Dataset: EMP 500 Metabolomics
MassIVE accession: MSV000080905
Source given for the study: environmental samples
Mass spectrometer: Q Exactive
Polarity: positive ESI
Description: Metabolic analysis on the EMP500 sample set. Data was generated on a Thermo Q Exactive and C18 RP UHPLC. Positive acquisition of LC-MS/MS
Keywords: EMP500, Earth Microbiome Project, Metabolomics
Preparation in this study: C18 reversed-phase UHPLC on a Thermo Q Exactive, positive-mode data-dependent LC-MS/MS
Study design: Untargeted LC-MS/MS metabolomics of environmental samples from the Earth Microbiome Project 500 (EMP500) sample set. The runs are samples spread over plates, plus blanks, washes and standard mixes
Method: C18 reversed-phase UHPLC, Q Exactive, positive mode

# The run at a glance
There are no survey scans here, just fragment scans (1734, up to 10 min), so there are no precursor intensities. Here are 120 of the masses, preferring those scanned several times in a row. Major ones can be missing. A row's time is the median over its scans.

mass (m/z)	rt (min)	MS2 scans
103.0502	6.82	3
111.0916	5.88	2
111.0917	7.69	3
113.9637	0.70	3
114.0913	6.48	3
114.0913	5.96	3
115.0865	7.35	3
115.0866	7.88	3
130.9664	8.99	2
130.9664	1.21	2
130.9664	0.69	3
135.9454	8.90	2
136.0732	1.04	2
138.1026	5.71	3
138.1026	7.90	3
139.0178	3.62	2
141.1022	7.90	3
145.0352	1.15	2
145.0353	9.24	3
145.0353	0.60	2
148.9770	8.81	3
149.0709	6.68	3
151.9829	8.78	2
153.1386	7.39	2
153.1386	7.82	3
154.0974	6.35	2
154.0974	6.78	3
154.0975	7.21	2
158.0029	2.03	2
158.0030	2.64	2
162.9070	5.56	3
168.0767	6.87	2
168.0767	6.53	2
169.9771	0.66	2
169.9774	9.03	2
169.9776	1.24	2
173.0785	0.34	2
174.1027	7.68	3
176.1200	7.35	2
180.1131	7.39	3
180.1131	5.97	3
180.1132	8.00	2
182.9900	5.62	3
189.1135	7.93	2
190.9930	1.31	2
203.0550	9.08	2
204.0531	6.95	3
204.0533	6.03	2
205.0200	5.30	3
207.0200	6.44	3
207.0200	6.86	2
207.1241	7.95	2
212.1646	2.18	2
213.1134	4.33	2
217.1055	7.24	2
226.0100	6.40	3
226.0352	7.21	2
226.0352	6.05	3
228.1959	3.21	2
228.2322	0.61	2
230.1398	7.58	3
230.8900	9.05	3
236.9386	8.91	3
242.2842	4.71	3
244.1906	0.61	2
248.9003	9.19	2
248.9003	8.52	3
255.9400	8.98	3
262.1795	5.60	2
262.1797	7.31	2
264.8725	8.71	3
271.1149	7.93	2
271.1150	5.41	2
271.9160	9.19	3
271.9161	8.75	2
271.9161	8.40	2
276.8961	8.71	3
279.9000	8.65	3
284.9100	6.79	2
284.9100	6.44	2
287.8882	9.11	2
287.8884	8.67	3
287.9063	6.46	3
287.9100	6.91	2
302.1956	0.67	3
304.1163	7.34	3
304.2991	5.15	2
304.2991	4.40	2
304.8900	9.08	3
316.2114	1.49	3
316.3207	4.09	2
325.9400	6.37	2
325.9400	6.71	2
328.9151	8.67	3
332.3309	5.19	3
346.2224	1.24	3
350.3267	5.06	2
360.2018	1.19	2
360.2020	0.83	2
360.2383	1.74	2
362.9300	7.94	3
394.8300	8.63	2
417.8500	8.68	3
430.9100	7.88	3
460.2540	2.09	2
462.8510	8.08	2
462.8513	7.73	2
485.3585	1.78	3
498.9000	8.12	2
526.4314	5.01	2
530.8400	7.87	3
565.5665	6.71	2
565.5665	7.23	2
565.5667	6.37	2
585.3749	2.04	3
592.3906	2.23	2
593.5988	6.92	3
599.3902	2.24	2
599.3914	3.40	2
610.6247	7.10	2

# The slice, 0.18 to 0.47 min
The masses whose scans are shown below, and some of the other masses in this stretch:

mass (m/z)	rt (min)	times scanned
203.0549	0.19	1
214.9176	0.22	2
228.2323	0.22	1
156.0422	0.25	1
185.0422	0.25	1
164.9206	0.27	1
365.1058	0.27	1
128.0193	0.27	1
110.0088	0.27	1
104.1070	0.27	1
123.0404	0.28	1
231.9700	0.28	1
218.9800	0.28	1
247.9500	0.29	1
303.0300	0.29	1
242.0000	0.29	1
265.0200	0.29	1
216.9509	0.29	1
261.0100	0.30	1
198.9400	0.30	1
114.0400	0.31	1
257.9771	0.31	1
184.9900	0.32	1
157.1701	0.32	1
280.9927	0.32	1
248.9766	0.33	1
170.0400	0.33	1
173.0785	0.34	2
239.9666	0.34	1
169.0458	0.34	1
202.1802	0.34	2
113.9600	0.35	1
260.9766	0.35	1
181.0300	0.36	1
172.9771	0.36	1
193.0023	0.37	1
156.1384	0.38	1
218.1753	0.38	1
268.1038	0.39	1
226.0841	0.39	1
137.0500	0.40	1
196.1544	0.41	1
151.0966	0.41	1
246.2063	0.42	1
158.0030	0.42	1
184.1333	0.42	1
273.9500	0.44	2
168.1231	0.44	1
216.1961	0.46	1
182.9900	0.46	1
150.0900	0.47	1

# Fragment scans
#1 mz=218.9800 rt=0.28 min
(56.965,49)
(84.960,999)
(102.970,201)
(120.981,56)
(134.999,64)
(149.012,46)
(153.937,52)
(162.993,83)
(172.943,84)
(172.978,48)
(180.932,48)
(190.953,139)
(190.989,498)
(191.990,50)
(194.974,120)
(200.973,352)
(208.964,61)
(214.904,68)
Likely inorganic or metal-containing ion. Confidence 0.80.

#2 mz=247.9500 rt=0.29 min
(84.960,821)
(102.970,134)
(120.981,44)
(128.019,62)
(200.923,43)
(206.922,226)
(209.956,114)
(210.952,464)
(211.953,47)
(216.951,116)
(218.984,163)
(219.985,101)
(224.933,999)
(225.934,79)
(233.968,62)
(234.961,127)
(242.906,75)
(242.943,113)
Likely inorganic or metal-containing ion. Confidence 0.80.

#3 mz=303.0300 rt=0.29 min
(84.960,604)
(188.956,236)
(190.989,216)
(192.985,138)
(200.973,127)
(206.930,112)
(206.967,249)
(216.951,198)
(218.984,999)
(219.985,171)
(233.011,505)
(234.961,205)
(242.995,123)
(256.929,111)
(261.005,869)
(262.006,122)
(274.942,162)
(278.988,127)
Tentative composition C12H13Cl2N2O3+.

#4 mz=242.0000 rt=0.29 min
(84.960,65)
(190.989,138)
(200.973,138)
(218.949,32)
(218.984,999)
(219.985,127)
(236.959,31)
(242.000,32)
Likely inorganic or metal-containing ion. Confidence 0.80.

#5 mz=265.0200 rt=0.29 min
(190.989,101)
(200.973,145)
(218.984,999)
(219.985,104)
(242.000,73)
Likely inorganic or metal-containing ion. Confidence 0.80.

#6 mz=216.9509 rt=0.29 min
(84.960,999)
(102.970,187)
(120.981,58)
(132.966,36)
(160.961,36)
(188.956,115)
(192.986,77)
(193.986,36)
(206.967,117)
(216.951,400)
Likely inorganic or metal-containing ion. Confidence 0.80.

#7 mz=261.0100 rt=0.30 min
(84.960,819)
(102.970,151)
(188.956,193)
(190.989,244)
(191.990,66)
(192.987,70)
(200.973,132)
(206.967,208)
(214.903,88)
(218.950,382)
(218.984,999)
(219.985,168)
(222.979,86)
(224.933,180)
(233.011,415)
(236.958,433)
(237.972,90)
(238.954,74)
Likely inorganic or metal-containing ion. Confidence 0.65.

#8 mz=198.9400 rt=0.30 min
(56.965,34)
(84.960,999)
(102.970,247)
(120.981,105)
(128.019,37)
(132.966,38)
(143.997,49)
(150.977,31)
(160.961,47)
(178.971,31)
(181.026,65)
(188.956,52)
Likely inorganic or metal-containing ion. Confidence 0.80.

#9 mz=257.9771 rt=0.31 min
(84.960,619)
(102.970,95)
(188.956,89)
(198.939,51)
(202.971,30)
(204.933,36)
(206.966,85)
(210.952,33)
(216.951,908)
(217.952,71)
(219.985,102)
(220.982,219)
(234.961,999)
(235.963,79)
Likely inorganic or metal-containing ion. Confidence 0.80.

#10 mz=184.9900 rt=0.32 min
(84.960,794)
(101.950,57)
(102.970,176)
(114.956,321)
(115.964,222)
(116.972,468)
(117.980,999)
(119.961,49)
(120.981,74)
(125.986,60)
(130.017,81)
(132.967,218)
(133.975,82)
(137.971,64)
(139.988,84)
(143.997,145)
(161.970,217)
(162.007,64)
Likely inorganic or metal-containing ion. Confidence 0.80.

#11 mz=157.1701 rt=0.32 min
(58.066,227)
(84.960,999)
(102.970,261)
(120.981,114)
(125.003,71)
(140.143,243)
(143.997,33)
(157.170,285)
The ion is C9H21N2+. Some main peaks are unassigned, so the spectrum may be mixed.

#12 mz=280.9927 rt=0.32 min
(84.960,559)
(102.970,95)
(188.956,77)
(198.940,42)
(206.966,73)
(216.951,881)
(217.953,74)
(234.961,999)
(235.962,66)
Likely inorganic or metal-containing ion. Confidence 0.80.

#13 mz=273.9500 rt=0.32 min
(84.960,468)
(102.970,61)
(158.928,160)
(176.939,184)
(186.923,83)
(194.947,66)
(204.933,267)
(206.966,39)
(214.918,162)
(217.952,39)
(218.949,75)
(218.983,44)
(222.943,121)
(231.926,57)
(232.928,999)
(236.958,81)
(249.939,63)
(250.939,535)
Likely inorganic or metal-containing ion. Confidence 0.80.

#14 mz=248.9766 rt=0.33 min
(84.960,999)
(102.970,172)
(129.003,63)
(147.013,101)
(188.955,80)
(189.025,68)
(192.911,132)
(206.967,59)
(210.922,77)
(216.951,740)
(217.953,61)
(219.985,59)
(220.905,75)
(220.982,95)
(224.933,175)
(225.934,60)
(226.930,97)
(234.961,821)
Likely inorganic or metal-containing ion. Confidence 0.80.

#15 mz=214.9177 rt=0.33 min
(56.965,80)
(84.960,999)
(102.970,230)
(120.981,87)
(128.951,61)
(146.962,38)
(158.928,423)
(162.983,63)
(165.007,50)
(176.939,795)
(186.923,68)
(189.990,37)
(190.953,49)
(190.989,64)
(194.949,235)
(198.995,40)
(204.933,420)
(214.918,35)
Likely inorganic or metal-containing ion. Confidence 0.80.

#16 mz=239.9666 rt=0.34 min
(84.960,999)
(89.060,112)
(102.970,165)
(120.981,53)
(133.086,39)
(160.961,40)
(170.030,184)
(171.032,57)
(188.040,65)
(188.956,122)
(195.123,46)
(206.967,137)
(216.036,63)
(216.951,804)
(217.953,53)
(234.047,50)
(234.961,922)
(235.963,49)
Likely inorganic or metal-containing ion. Confidence 0.80.

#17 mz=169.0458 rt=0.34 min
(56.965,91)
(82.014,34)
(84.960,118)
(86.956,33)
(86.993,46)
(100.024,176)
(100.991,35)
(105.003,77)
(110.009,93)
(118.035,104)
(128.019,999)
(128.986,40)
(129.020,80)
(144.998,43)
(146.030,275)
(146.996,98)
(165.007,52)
Probably not a sample metabolite as such: magnesium adduct ion, MgC5H9N2O3+. Confidence 0.93.

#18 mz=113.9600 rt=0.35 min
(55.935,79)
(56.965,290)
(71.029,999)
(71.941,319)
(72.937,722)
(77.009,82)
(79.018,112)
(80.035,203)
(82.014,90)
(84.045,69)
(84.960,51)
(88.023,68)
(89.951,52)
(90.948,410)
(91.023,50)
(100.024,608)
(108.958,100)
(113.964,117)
Likely inorganic or metal-containing ion. This scan alone may not settle the call. Confidence 0.78.

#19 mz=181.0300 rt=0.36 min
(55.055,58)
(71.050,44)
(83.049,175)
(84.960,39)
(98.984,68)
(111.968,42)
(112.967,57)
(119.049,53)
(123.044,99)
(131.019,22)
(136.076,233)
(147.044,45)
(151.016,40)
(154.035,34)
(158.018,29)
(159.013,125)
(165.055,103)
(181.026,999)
Neutral losses: C5H8 to 112.967. Small ions: 83.049 C5H7O+. No confident formula. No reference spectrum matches.

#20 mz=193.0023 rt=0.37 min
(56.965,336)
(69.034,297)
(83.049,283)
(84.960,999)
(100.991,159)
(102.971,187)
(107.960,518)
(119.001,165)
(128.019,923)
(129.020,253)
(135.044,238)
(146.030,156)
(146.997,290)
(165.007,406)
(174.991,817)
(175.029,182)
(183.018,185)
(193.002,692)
Probably not a sample metabolite as such: calcium adduct ion, CaC4H9O6+. This scan alone may not settle the call. Confidence 0.95.

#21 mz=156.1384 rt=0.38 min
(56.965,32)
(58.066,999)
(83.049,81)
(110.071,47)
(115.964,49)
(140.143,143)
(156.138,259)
Likely Triacetonamine, CC1(C)CC(=O)CC(C)(C)N1 (C9H17NO, [M+H]+). Confidence 0.83.
Candidates for C9H17NO [M+H]+, with the chance of each: 0.83 Triacetonamine, CC1(C)CC(=O)CC(C)(C)N1; 0.17 other
Peak formulas, by exact mass: 58.066 = C3H8N+ (C6H10O lost); 83.049 = C5H7O+ (C4H11N lost); 156.138 = precursor

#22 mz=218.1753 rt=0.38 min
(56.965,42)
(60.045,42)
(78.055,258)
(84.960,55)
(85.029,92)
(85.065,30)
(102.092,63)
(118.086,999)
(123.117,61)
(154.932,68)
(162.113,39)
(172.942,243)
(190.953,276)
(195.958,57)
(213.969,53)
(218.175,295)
C11H24NO3+; most likely C11H23NO3 as [M+H]+. No structure assigned. Confidence 0.95.
Candidates for C11H23NO3 [M+H]+, with the chance of each: 0.06 CC1(C)CC(O)CC(C)(C)N1CC(O)O (in silico); 0.04 CC1(C)CC(O)CC(C)(CO)N1CCO (in silico); 0.03 1-(2-hydroxyethoxy)-2,2,6,6-tetramethylpiperidin-4-ol, CC1(C)CC(O)CC(C)(C)N1OCCO; 0.87 other
Peak formulas, by exact mass: 60.045 = C2H6NO+ (C9H18O2 lost); 78.055 = C2H8NO2+ (C9H16O lost); 85.029 = C4H5O2+; 102.092 = C5H12NO+ (C6H12O2 lost); 118.086 = C5H12NO2+ (C6H12O lost); 123.117 = C9H15+; 218.175 = precursor

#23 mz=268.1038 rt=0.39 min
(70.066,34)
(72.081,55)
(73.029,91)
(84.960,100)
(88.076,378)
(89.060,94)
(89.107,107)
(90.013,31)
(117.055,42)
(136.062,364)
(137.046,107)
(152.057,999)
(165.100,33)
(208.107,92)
C10H14N5O4+; most likely C10H13N5O4 as [M+H]+. No structure assigned. Confidence 0.98. Class: Purine nucleosides.
Candidates for C10H13N5O4 [M+H]+, with the chance of each: 0.14 NC1=NC(=O)C2N=CN(C3CC(O)C(CO)O3)C2=N1; 0.04 Adenosine, Nc1ncnc2c1ncn2C1OC(CO)C(O)C1O; 0.04 Oxetanocin G, N=c1nc(O)c2ncn(C3OC(CO)C3CO)c2[nH]1; 0.78 other
Peak formulas, by exact mass: 72.081 = C4H10N+ (C6H4N4O4 lost); 73.029 = C3H5O2+ (C7H9N5O2 lost); 88.076 = C4H10NO+ (C6H4N4O3 lost); 89.060 = C4H9O2+ (C6H5N5O2 lost); 117.055 = C5H9O3+ (C5H5N5O lost); 136.062 = C5H6N5+ (C5H8O4 lost); 137.046 = C5H5N4O+ (C5H9NO3 lost); 152.057 = C5H6N5O+ (C5H8O3 lost)

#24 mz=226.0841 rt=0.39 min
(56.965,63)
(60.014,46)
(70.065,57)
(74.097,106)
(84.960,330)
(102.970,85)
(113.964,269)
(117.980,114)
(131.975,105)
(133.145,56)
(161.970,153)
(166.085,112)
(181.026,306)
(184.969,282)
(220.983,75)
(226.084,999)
Tentative composition C9H17KNO3+. Another ion of the same compound would help confirm this.

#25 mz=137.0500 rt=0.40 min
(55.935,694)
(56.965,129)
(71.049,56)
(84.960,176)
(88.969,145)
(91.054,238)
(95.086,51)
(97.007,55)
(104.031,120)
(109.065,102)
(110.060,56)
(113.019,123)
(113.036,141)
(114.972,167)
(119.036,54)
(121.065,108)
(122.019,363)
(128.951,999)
No confident formula. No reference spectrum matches.

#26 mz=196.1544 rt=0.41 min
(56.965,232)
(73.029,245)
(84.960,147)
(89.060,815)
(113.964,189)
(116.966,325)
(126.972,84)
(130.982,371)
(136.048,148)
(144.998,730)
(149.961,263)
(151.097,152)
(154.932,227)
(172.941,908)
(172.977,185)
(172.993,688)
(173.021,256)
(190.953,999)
Tentative composition C8H22NO4+. Some main peaks are unassigned, so the spectrum may be mixed.

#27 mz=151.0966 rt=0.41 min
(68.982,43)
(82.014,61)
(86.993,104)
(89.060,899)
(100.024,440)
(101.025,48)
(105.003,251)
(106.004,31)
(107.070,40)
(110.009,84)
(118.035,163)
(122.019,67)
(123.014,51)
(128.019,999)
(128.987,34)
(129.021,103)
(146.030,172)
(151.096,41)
C6H15O4+; most likely C6H14O4 as [M+H]+. No structure assigned. Some main peaks are unassigned, so the spectrum may be mixed.

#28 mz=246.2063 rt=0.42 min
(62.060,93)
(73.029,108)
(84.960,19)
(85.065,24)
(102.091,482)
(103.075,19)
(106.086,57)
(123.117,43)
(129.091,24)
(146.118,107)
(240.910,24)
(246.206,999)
The ion is C13H28NO3+. Confidence 0.95.
Peak formulas, by exact mass: 62.060 = C2H8NO+ (C11H20O2 lost); 73.029 = C3H5O2+ (C10H23NO lost); 85.065 = C5H9O+ (C8H19NO2 lost); 102.091 = C5H12NO+ (C8H16O2 lost); 103.075 = C5H11O2+ (C8H17NO lost); 106.086 = C4H12NO2+ (C9H16O lost); 123.117 = C9H15+; 129.091 = C7H13O2+ (C6H15NO lost); 146.118 = C7H16NO2+ (C6H12O lost); 246.206 = precursor

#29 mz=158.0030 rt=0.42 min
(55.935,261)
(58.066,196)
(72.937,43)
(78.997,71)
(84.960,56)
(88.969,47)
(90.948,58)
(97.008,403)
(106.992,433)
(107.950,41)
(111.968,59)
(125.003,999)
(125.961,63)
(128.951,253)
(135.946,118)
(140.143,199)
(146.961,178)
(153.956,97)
No confident formula. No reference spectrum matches.

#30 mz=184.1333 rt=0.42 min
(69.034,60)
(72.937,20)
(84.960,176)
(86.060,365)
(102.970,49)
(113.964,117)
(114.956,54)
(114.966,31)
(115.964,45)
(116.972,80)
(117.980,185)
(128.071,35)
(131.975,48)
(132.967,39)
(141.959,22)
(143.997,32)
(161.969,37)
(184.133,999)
Tentative composition C10H18NO2+.

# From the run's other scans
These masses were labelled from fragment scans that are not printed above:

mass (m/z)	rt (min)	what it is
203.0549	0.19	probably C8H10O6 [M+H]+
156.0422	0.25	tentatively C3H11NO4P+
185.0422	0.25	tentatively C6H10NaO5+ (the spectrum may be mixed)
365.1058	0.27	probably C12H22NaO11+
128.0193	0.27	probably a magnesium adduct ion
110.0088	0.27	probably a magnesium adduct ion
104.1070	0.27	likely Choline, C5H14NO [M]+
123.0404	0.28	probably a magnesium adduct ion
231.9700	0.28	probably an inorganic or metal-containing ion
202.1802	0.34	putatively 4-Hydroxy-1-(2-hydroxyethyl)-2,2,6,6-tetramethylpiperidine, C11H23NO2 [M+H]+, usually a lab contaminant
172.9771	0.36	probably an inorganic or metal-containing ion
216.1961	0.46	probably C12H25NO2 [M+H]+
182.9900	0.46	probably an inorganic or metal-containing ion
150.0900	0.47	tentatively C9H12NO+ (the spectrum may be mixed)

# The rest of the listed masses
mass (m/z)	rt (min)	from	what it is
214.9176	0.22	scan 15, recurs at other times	probably an inorganic or metal-containing ion (perhaps background, or a peak's tail)
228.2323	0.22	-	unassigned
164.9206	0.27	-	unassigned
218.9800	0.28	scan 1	probably an inorganic or metal-containing ion
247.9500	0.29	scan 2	probably an inorganic or metal-containing ion
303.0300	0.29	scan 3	tentatively C12H13Cl2N2O3+
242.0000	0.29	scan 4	probably an inorganic or metal-containing ion
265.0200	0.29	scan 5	probably an inorganic or metal-containing ion
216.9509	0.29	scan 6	probably an inorganic or metal-containing ion
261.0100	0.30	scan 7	probably an inorganic or metal-containing ion
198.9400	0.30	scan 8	probably an inorganic or metal-containing ion
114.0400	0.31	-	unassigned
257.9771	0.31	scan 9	probably an inorganic or metal-containing ion
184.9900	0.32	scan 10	probably an inorganic or metal-containing ion
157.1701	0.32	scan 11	probably C9H21N2+ (the spectrum may be mixed)
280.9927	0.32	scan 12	probably an inorganic or metal-containing ion
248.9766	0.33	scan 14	probably an inorganic or metal-containing ion
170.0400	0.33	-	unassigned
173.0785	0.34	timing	probably [M+Na]+ of the molecule that gives 151.0966 (C6H14O4)
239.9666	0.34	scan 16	probably an inorganic or metal-containing ion
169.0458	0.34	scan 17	probably a magnesium adduct ion
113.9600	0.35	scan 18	probably an inorganic or metal-containing ion
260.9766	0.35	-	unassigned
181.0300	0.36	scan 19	unassigned
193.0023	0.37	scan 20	probably a calcium adduct ion
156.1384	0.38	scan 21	likely Triacetonamine, C9H17NO [M+H]+, usually a lab contaminant
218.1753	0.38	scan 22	probably C11H23NO3 [M+H]+
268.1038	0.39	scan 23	probably C10H13N5O4 [M+H]+
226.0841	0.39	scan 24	tentatively C9H17KNO3+
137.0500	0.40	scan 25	unassigned
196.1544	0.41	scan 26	tentatively C8H22NO4+ (the spectrum may be mixed)
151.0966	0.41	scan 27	probably C6H14O4 [M+H]+ (the spectrum may be mixed)
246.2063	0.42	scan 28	C13H28NO3+
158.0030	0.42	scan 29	unassigned
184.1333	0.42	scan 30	tentatively C10H18NO2+
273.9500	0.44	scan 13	probably an inorganic or metal-containing ion
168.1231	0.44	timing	probably [M+NH4]+ of the molecule that gives 151.0966 (C6H14O4)

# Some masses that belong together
- At 0.41 min, 3 masses probably come from one molecule, C6H14O4: 151.0966 [M+H]+, 173.0785 [M+Na]+ and 168.1231 [M+NH4]+.